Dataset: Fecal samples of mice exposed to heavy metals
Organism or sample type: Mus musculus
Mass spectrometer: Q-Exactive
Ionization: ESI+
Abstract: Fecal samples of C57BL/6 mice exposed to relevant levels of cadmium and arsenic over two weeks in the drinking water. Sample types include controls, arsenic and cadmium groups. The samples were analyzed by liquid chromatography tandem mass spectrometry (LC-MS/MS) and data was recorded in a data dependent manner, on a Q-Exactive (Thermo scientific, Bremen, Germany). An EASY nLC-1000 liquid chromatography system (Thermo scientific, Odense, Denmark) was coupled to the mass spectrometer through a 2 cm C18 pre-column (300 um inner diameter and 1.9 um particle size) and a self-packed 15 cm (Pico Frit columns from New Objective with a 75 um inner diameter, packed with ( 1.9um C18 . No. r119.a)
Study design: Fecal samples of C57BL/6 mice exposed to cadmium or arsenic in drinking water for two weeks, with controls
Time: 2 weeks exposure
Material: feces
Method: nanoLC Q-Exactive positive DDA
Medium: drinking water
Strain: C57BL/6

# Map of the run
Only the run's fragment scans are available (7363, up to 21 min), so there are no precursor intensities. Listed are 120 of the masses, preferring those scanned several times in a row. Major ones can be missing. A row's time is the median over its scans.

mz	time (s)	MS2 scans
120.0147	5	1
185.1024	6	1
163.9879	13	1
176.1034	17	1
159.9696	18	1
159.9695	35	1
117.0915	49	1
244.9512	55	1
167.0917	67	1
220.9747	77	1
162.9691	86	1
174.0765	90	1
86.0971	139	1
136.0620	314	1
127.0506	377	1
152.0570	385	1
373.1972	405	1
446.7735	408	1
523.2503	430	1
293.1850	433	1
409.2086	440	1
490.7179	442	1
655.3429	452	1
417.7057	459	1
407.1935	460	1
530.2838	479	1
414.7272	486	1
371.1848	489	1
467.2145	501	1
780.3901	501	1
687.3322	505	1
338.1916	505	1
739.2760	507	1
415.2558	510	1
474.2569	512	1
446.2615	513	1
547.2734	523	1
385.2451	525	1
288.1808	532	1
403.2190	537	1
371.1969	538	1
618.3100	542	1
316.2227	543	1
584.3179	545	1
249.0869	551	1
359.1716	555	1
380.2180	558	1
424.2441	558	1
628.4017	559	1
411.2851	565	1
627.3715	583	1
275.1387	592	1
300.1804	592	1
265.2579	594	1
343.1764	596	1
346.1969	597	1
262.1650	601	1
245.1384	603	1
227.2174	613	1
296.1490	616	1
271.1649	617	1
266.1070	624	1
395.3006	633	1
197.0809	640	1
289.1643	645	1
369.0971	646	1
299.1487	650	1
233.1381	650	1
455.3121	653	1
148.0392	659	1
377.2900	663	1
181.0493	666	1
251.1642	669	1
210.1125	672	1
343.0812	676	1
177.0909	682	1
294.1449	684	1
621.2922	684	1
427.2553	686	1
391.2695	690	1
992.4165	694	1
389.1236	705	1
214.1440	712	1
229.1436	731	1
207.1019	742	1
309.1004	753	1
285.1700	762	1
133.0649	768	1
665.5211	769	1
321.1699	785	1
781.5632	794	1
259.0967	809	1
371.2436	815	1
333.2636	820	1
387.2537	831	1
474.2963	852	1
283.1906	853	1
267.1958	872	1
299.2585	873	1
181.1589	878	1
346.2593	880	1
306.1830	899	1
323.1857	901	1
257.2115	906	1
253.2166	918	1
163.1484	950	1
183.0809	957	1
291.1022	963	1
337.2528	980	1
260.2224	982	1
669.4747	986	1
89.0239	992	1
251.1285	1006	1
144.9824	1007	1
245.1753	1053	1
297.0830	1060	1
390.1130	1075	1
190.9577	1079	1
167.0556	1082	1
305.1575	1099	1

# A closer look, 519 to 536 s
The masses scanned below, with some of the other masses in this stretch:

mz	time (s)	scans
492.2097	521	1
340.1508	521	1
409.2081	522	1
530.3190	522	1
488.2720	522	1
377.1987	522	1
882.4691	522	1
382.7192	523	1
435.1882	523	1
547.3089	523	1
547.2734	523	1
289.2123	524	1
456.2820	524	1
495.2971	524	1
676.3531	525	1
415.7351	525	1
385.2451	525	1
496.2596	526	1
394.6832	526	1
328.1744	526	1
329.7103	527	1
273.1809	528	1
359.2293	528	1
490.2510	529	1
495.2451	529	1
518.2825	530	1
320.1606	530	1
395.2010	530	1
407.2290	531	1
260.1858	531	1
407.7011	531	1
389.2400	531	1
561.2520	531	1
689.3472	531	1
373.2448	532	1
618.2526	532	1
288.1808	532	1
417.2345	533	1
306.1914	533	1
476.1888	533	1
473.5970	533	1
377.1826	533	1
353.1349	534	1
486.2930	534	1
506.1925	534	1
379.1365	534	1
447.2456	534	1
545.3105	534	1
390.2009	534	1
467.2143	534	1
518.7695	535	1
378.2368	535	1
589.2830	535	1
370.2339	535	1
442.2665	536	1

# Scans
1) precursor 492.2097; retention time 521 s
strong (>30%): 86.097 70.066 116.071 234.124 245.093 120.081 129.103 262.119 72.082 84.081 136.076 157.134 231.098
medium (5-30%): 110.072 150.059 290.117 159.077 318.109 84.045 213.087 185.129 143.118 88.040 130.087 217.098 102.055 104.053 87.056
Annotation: C22H30N5O8+; most likely C22H29N5O8 as [M+H]+. No structure assigned.
Fragment ions:
318.109 C15H16N3O5+
290.117 C19H16NO2+
262.119 C13H16N3O3+
245.093 C13H13N2O3+
234.124 C12H16N3O2+
231.098 C9H15N2O5+
217.098 C12H13N2O2+
213.087 C9H13N2O4+
185.129 C9H17N2O2+
159.077 C6H11N2O3+
157.134 C8H17N2O+
143.118 C7H15N2O+
136.076 C8H10NO+
130.087 C6H12NO2+
129.103 C6H13N2O+
120.081 C8H10N+
116.071 C5H10NO2+
110.072 C5H8N3+
102.055 C4H8NO2+
88.040 C3H6NO2+
87.056 C3H7N2O+
86.097 C5H12N+
84.081 C5H10N+
84.045 C4H6NO+
72.082 C4H10N+
70.066 C4H8N+
Ranked candidates for C22H29N5O8 [M+H]+:
NC(=O)CC(N)C(=O)NC(Cc1ccccc1)C(=O)NC(CC(=O)O)C(=O)N1CCCC1C(=O)O (in silico), p=0.13
not listed, p=0.87

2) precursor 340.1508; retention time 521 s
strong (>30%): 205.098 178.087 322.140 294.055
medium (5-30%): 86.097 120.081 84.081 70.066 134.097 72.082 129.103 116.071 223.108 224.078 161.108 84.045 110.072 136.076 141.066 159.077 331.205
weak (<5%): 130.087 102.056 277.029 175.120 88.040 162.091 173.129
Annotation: C15H22N3O6+; most likely C15H21N3O6 as [M+H]+. No structure assigned.
Fragment ions:
322.140 C15H20N3O5+
223.108 C11H15N2O3+
205.098 C11H13N2O2+
178.087 C10H12NO2+
161.108 C10H13N2+
159.077 C6H11N2O3+
141.066 C6H9N2O2+
136.076 C8H10NO+
134.097 C9H12N+
130.087 C6H12NO2+
129.103 C6H13N2O+
120.081 C8H10N+
116.071 C5H10NO2+
110.072 C5H8N3+
102.056 C4H8NO2+
86.097 C5H12N+
84.081 C5H10N+
84.045 C4H6NO+
72.082 C4H10N+
70.066 C4H8N+

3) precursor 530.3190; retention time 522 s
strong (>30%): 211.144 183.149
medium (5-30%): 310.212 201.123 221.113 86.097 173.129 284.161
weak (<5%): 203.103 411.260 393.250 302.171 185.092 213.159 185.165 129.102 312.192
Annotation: C24H44N5O8+; most likely C24H43N5O8 as [M+H]+. No structure assigned.
Fragment ions:
284.161 C13H22N3O4+
211.144 C9H17N5O+•
201.123 C9H17N2O3+
183.149 C10H19N2O+
173.129 C8H17N2O2+
86.097 C5H12N+

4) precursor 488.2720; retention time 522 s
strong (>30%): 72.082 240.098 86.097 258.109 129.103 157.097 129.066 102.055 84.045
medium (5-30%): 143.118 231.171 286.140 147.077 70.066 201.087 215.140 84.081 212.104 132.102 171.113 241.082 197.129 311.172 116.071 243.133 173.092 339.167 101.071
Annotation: C21H38N5O8+; most likely C21H37N5O8 as [M+H]+. No structure assigned.
Fragment ions:
339.167 C15H23N4O5+
286.140 C12H20N3O5+
258.109 C10H16N3O5+
243.133 C9H17N5O3+•
240.098 C10H14N3O4+
231.171 C11H23N2O3+
215.140 C10H19N2O3+
212.104 C9H14N3O3+
201.087 C8H13N2O4+
197.129 C10H17N2O2+
173.092 C7H13N2O3+
171.113 C8H15N2O2+
157.097 C7H13N2O2+
147.077 C5H11N2O3+
143.118 C7H15N2O+
132.102 C6H14NO2+
129.103 C6H13N2O+
129.066 C5H9N2O2+
116.071 C5H10NO2+
102.055 C4H8NO2+
101.071 C4H9N2O+
86.097 C5H12N+
84.081 C5H10N+
84.045 C4H6NO+
72.082 C4H10N+
70.066 C4H8N+

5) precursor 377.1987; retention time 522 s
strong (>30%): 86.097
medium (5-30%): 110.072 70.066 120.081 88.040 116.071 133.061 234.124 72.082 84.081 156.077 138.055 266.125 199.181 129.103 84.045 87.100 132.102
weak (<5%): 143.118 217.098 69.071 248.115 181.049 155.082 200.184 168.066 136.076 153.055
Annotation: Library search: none. No formula scored well. Small ions: 156.077 C6H10N3O2+, 120.081 C8H10N+, 116.071 C5H10NO2+, 110.072 C5H8N3+, 88.040 C3H6NO2+, 86.097 C5H12N+, 84.081 C5H10N+, 84.045 C4H6NO+, 72.082 C4H10N+, 70.066 C4H8N+.

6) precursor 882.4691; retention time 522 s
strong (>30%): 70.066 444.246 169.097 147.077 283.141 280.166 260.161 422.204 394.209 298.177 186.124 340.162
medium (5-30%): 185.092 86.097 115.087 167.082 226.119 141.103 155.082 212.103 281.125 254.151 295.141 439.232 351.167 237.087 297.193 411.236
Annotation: Ion formula probably C38H64N11O13+.
Fragment ions:
298.177 C14H24N3O4+
280.166 C14H22N3O3+
260.161 C11H22N3O4+
254.151 C12H20N3O3+
237.087 C11H13N2O4+
226.119 C10H16N3O3+
212.103 C9H14N3O3+
186.124 C8H16N3O2+
185.092 C8H13N2O3+
169.097 C8H13N2O2+
167.082 C8H11N2O2+
155.082 C7H11N2O2+
147.077 C5H11N2O3+
141.103 C7H13N2O+
115.087 C5H11N2O+
86.097 C5H12N+
70.066 C4H8N+

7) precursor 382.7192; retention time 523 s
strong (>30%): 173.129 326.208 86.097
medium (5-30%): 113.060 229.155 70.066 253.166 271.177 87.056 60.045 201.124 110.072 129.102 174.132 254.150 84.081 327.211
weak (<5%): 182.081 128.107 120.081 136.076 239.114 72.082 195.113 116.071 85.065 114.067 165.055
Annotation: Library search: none. No formula scored well. Small ions: 110.072 C5H8N3+, 87.056 C3H7N2O+, 86.097 C5H12N+, 84.081 C5H10N+, 70.066 C4H8N+, 60.045 C2H6NO+.

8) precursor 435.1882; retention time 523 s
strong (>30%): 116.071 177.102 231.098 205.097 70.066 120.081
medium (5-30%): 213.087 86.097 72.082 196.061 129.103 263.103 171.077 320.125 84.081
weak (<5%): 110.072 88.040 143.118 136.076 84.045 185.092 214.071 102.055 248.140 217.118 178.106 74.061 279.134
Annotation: C20H27N4O7+; most likely C20H26N4O7 as [M+H]+. No structure assigned.
Fragment ions:
320.125 C15H18N3O5+
263.103 C13H15N2O4+
231.098 C9H15N2O5+
213.087 C9H13N2O4+
205.097 C11H13N2O2+
196.061 C9H10NO4+
177.102 C10H13N2O+
171.077 C7H11N2O3+
143.118 C7H15N2O+
136.076 C8H10NO+
129.103 C6H13N2O+
120.081 C8H10N+
116.071 C5H10NO2+
110.072 C5H8N3+
88.040 C3H6NO2+
86.097 C5H12N+
84.081 C5H10N+
72.082 C4H10N+
70.066 C4H8N+
Ranked candidates for C20H26N4O7 [M+H]+:
NCC(=O)NC(Cc1ccccc1)C(=O)NC(CC(=O)O)C(=O)N1CCCC1C(=O)O (in silico), p=0.22
not listed, p=0.78

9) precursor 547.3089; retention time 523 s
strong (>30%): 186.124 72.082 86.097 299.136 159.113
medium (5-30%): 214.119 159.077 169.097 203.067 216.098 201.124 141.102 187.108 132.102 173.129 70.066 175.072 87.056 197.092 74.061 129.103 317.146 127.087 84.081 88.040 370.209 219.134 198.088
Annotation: C23H43N6O9+; most likely C23H42N6O9 as [M+H]+. No structure assigned.
Fragment ions:
317.146 C12H21N4O6+
219.134 C9H19N2O4+
216.098 C8H14N3O4+
214.119 C9H16N3O3+
203.067 C7H11N2O5+
201.124 C9H17N2O3+
198.088 C8H12N3O3+
197.092 C9H13N2O3+
187.108 C8H15N2O3+
186.124 C8H16N3O2+
175.072 C6H11N2O4+
173.129 C8H17N2O2+
169.097 C8H13N2O2+
159.113 C7H15N2O2+
159.077 C6H11N2O3+
141.102 C7H13N2O+
132.102 C6H14NO2+
129.103 C6H13N2O+
127.087 C6H11N2O+
88.040 C3H6NO2+
87.056 C3H7N2O+
86.097 C5H12N+
84.081 C5H10N+
74.061 C3H8NO+
72.082 C4H10N+
70.066 C4H8N+

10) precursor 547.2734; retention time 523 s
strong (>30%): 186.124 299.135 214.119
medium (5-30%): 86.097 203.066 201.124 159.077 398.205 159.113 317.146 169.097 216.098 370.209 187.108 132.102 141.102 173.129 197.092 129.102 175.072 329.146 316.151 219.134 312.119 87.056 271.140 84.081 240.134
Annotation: C22H39N6O10+; most likely C22H38N6O10 as [M+H]+. No structure assigned.
Fragment ions:
316.151 C13H22N3O6+
240.134 C11H18N3O3+
216.098 C8H14N3O4+
214.119 C9H16N3O3+
203.066 C7H11N2O5+
201.124 C9H17N2O3+
197.092 C9H13N2O3+
187.108 C8H15N2O3+
186.124 C8H16N3O2+
175.072 C6H11N2O4+
173.129 C8H17N2O2+
169.097 C8H13N2O2+
159.113 C7H15N2O2+
159.077 C6H11N2O3+
141.102 C7H13N2O+
132.102 C6H14NO2+
129.102 C6H13N2O+
87.056 C3H7N2O+
86.097 C5H12N+
84.081 C5H10N+

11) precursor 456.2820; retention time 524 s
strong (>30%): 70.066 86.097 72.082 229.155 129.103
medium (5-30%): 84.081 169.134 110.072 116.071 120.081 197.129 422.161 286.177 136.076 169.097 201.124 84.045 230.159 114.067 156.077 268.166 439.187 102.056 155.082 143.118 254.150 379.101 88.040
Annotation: Ion formula probably C21H38N5O6+.
Fragment ions:
286.177 C13H24N3O4+
268.166 C13H22N3O3+
254.150 C12H20N3O3+
229.155 C11H21N2O3+
201.124 C9H17N2O3+
197.129 C10H17N2O2+
169.134 C9H17N2O+
169.097 C8H13N2O2+
156.077 C6H10N3O2+
155.082 C7H11N2O2+
143.118 C7H15N2O+
136.076 C8H10NO+
129.103 C6H13N2O+
120.081 C8H10N+
116.071 C5H10NO2+
114.067 C4H8N3O+
110.072 C5H8N3+
102.056 C4H8NO2+
88.040 C3H6NO2+
86.097 C5H12N+
84.081 C5H10N+
84.045 C4H6NO+
72.082 C4H10N+
70.066 C4H8N+

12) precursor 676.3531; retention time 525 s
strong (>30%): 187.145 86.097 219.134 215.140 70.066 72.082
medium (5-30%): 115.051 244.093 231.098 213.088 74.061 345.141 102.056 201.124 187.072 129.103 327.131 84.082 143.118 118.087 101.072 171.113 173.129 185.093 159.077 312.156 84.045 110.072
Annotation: Ion formula probably C28H50N7O12+.
Fragment ions:
312.156 C14H22N3O5+
244.093 C9H14N3O5+
231.098 C9H15N2O5+
219.134 C9H19N2O4+
215.140 C10H19N2O3+
213.088 C9H13N2O4+
201.124 C9H17N2O3+
187.145 C9H19N2O2+
187.072 C7H11N2O4+
185.093 C8H13N2O3+
173.129 C8H17N2O2+
171.113 C8H15N2O2+
159.077 C6H11N2O3+
143.118 C7H15N2O+
129.103 C6H13N2O+
118.087 C5H12NO2+
115.051 C4H7N2O2+
110.072 C5H8N3+
102.056 C4H8NO2+
101.072 C4H9N2O+
86.097 C5H12N+
84.082 C5H10N+
84.045 C4H6NO+
74.061 C3H8NO+
72.082 C4H10N+
70.066 C4H8N+

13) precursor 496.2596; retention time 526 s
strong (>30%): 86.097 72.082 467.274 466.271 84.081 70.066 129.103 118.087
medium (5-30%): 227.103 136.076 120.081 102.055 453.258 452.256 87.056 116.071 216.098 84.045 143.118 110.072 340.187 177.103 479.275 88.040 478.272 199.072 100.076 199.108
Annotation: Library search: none. No formula scored well. Small ions: 120.081 C8H10N+, 118.087 C5H12NO2+, 116.071 C5H10NO2+, 110.072 C5H8N3+, 102.055 C4H8NO2+, 100.076 C5H10NO+, 88.040 C3H6NO2+, 87.056 C3H7N2O+, 86.097 C5H12N+, 84.081 C5H10N+, 84.045 C4H6NO+, 72.082 C4H10N+, 70.066 C4H8N+.

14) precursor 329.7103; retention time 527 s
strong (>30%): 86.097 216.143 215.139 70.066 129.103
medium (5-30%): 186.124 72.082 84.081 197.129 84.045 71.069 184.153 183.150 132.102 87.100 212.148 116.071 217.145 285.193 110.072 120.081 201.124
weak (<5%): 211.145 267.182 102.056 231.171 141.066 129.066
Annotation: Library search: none. No formula scored well. Small ions: 120.081 C8H10N+, 116.071 C5H10NO2+, 110.072 C5H8N3+, 86.097 C5H12N+, 84.081 C5H10N+, 84.045 C4H6NO+, 72.082 C4H10N+, 70.066 C4H8N+.

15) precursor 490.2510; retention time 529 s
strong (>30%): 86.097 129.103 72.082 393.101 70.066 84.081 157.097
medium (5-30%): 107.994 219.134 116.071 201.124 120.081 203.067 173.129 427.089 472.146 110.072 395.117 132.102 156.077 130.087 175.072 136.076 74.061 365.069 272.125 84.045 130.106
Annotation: C20H36N5O9+; most likely C20H35N5O9 as [M+H]+. No structure assigned.
Fragment ions:
272.125 C11H18N3O5+
219.134 C9H19N2O4+
203.067 C7H11N2O5+
201.124 C9H17N2O3+
175.072 C6H11N2O4+
173.129 C8H17N2O2+
157.097 C7H13N2O2+
156.077 C6H10N3O2+
136.076 C8H10NO+
132.102 C6H14NO2+
130.087 C6H12NO2+
129.103 C6H13N2O+
120.081 C8H10N+
116.071 C5H10NO2+
110.072 C5H8N3+
107.994 CH2NO5+
86.097 C5H12N+
84.081 C5H10N+
84.045 C4H6NO+
74.061 C3H8NO+
72.082 C4H10N+
70.066 C4H8N+

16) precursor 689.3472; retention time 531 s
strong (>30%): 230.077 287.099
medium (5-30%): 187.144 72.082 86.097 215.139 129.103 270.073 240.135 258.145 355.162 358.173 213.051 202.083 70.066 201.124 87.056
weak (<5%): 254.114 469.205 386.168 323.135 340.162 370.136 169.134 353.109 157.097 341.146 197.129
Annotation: C28H49N8O12+; most likely C28H48N8O12 as [M+H]+. No structure assigned.
Fragment ions:
270.073 C10H12N3O6+
258.145 C11H20N3O4+
254.114 C11H16N3O4+
240.135 C11H18N3O3+
230.077 C8H12N3O5+
215.139 C10H19N2O3+
213.051 C8H9N2O5+
202.083 C7H12N3O4+
201.124 C9H17N2O3+
187.144 C9H19N2O2+
169.134 C9H17N2O+
129.103 C6H13N2O+
87.056 C3H7N2O+
86.097 C5H12N+
72.082 C4H10N+
70.066 C4H8N+

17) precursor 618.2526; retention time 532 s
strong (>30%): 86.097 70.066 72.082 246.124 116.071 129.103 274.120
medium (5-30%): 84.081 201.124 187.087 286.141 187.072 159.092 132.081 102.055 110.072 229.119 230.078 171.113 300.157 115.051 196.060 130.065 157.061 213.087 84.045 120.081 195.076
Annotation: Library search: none. No formula scored well. Small ions: 159.092 C10H11N2+, 157.061 C6H9N2O3+, 132.081 C9H10N+, 130.065 C9H8N+, 120.081 C8H10N+, 116.071 C5H10NO2+, 115.051 C4H7N2O2+, 110.072 C5H8N3+, 102.055 C4H8NO2+, 86.097 C5H12N+, 84.081 C5H10N+, 84.045 C4H6NO+, 72.082 C4H10N+, 70.066 C4H8N+.

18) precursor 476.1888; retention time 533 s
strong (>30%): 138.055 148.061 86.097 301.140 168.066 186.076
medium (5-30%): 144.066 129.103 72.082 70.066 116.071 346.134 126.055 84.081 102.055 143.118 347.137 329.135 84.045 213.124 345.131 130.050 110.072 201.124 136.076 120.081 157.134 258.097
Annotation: Tentative: (anNAM)-Ae (C19H29N3O11, [M+H]+), CC(=O)NC1C2OCC(O2)C(O)C1OC(C)C(=O)NC(C)C(=O)NC(CCC(=O)O)C(=O)O, or a close isomer.
Fragment ions:
329.135 C14H21N2O7+
301.140 C13H21N2O6+
258.097 C11H16NO6+
186.076 C8H12NO4+
168.066 C8H10NO3+
148.061 C5H10NO4+
144.066 C6H10NO3+
138.055 C7H8NO2+
130.050 C5H8NO3+
129.103 C6H13N2O+
126.055 C6H8NO2+
116.071 C5H10NO2+
102.055 C4H8NO2+
84.081 C5H10N+

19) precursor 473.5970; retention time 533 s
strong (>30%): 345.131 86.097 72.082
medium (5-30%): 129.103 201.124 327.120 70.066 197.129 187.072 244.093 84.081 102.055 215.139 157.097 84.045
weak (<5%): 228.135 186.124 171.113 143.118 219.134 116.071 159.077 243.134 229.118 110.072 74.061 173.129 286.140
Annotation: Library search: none. No formula scored well. Small ions: 102.055 C4H8NO2+, 86.097 C5H12N+, 84.081 C5H10N+, 84.045 C4H6NO+, 72.082 C4H10N+, 70.066 C4H8N+.

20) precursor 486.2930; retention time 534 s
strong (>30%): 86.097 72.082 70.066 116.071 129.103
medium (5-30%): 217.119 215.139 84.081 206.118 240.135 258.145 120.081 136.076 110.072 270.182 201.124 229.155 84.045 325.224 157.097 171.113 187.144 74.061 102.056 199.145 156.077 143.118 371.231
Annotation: C22H40N5O7+; most likely C22H39N5O7 as [M+H]+. No structure assigned.
Fragment ions:
371.231 C17H31N4O5+
270.182 C13H24N3O3+
258.145 C11H20N3O4+
240.135 C11H18N3O3+
229.155 C11H21N2O3+
217.119 C9H17N2O4+
215.139 C10H19N2O3+
206.118 C12H16NO2+
201.124 C9H17N2O3+
199.145 C10H19N2O2+
187.144 C9H19N2O2+
171.113 C8H15N2O2+
157.097 C7H13N2O2+
156.077 C6H10N3O2+
143.118 C7H15N2O+
136.076 C8H10NO+
129.103 C6H13N2O+
120.081 C8H10N+
116.071 C5H10NO2+
110.072 C5H8N3+
102.056 C4H8NO2+
86.097 C5H12N+
84.081 C5H10N+
84.045 C4H6NO+
74.061 C3H8NO+
72.082 C4H10N+
70.066 C4H8N+

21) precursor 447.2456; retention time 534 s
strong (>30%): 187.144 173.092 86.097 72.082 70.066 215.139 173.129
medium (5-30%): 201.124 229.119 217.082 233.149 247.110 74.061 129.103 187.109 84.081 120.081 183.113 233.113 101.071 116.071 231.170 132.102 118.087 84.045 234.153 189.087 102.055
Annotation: C19H35N4O8+; most likely C19H34N4O8 as [M+H]+. No structure assigned.
Fragment ions:
233.149 C10H21N2O4+
233.113 C9H17N2O5+
231.170 C11H23N2O3+
229.119 C10H17N2O4+
217.082 C8H13N2O5+
215.139 C10H19N2O3+
201.124 C9H17N2O3+
189.087 C7H13N2O4+
187.144 C9H19N2O2+
187.109 C8H15N2O3+
183.113 C9H15N2O2+
173.129 C8H17N2O2+
173.092 C7H13N2O3+
132.102 C6H14NO2+
129.103 C6H13N2O+
120.081 C8H10N+
118.087 C5H12NO2+
116.071 C5H10NO2+
102.055 C4H8NO2+
101.071 C4H9N2O+
86.097 C5H12N+
84.081 C5H10N+
84.045 C4H6NO+
74.061 C3H8NO+
72.082 C4H10N+
70.066 C4H8N+

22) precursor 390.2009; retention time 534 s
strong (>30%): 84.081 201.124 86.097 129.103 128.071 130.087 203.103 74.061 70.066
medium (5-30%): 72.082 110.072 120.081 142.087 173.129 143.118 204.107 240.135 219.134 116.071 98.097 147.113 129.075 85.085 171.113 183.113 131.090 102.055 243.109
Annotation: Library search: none. No formula scored well. Small ions: 147.113 C6H15N2O2+, 120.081 C8H10N+, 116.071 C5H10NO2+, 110.072 C5H8N3+, 102.055 C4H8NO2+, 98.097 C6H12N+, 86.097 C5H12N+, 84.081 C5H10N+, 74.061 C3H8NO+, 72.082 C4H10N+, 70.066 C4H8N+.

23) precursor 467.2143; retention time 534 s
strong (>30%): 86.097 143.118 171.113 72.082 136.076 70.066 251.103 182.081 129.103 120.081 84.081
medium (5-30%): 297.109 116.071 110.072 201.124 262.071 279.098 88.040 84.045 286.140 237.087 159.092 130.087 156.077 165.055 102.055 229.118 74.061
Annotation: Ion formula probably C21H31N4O8+.
Fragment ions:
297.109 C13H17N2O6+
286.140 C12H20N3O5+
279.098 C13H15N2O5+
251.103 C12H15N2O4+
237.087 C11H13N2O4+
229.118 C10H17N2O4+
201.124 C9H17N2O3+
182.081 C9H12NO3+
171.113 C8H15N2O2+
165.055 C9H9O3+
159.092 C10H11N2+
156.077 C6H10N3O2+
143.118 C7H15N2O+
136.076 C8H10NO+
130.087 C6H12NO2+
129.103 C6H13N2O+
120.081 C8H10N+
116.071 C5H10NO2+
110.072 C5H8N3+
102.055 C4H8NO2+
88.040 C3H6NO2+
86.097 C5H12N+
84.081 C5H10N+
84.045 C4H6NO+
74.061 C3H8NO+
72.082 C4H10N+
70.066 C4H8N+
Ranked candidates for C21H30N4O8 [M+H]+:
Ala-Val-Asp-Tyr, CC(N)C(=O)NC(C(=O)NC(CC(=O)O)C(=O)NC(Cc1ccc(O)cc1)C(=O)O)C(C)C, p=0.20
not listed, p=0.80

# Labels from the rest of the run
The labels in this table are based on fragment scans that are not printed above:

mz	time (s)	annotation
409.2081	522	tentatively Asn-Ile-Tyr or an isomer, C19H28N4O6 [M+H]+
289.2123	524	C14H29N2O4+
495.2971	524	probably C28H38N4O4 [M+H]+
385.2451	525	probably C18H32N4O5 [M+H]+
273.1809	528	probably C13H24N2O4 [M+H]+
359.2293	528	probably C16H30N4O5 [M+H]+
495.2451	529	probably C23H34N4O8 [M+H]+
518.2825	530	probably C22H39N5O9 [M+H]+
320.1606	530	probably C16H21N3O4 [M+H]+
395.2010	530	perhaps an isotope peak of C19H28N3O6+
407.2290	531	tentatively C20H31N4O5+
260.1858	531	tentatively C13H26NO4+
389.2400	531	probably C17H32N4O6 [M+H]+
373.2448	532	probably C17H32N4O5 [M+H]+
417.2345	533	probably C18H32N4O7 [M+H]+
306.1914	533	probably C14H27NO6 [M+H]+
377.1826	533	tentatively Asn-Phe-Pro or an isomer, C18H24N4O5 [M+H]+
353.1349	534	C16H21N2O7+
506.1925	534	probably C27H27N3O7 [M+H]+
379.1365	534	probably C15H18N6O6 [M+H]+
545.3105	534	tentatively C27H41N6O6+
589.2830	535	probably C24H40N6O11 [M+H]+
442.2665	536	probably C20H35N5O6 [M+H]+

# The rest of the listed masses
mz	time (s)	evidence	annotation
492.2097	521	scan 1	probably C22H29N5O8 [M+H]+
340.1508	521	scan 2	probably C15H21N3O6 [M+H]+
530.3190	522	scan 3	probably C24H43N5O8 [M+H]+
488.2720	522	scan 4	probably C21H37N5O8 [M+H]+
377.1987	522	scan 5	unknown
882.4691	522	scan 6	tentatively C38H64N11O13+
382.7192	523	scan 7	unknown
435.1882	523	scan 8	probably C20H26N4O7 [M+H]+
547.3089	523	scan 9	probably C23H42N6O9 [M+H]+
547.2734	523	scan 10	probably C22H38N6O10 [M+H]+
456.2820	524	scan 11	tentatively C21H38N5O6+
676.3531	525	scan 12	tentatively C28H50N7O12+
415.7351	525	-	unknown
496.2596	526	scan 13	unknown
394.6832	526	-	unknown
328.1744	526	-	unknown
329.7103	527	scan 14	unknown
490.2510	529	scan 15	probably C20H35N5O9 [M+H]+
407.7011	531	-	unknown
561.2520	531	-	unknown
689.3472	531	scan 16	probably C28H48N8O12 [M+H]+
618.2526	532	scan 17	unknown
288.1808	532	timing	probably [M+H-H2O]+ of the molecule that gives 306.1914 (C14H27NO6)
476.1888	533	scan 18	tentatively (anNAM)-Ae or an isomer, C19H29N3O11 [M+H]+
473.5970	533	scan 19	unknown
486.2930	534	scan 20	probably C22H39N5O7 [M+H]+
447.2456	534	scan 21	probably C19H34N4O8 [M+H]+
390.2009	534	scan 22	unknown
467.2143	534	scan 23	tentatively C21H31N4O8+
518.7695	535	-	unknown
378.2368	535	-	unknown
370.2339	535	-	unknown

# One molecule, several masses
- At 533 s, 2 masses probably come from one molecule, C14H27NO6: 306.1914 [M+H]+ and 288.1808 [M+H-H2O]+.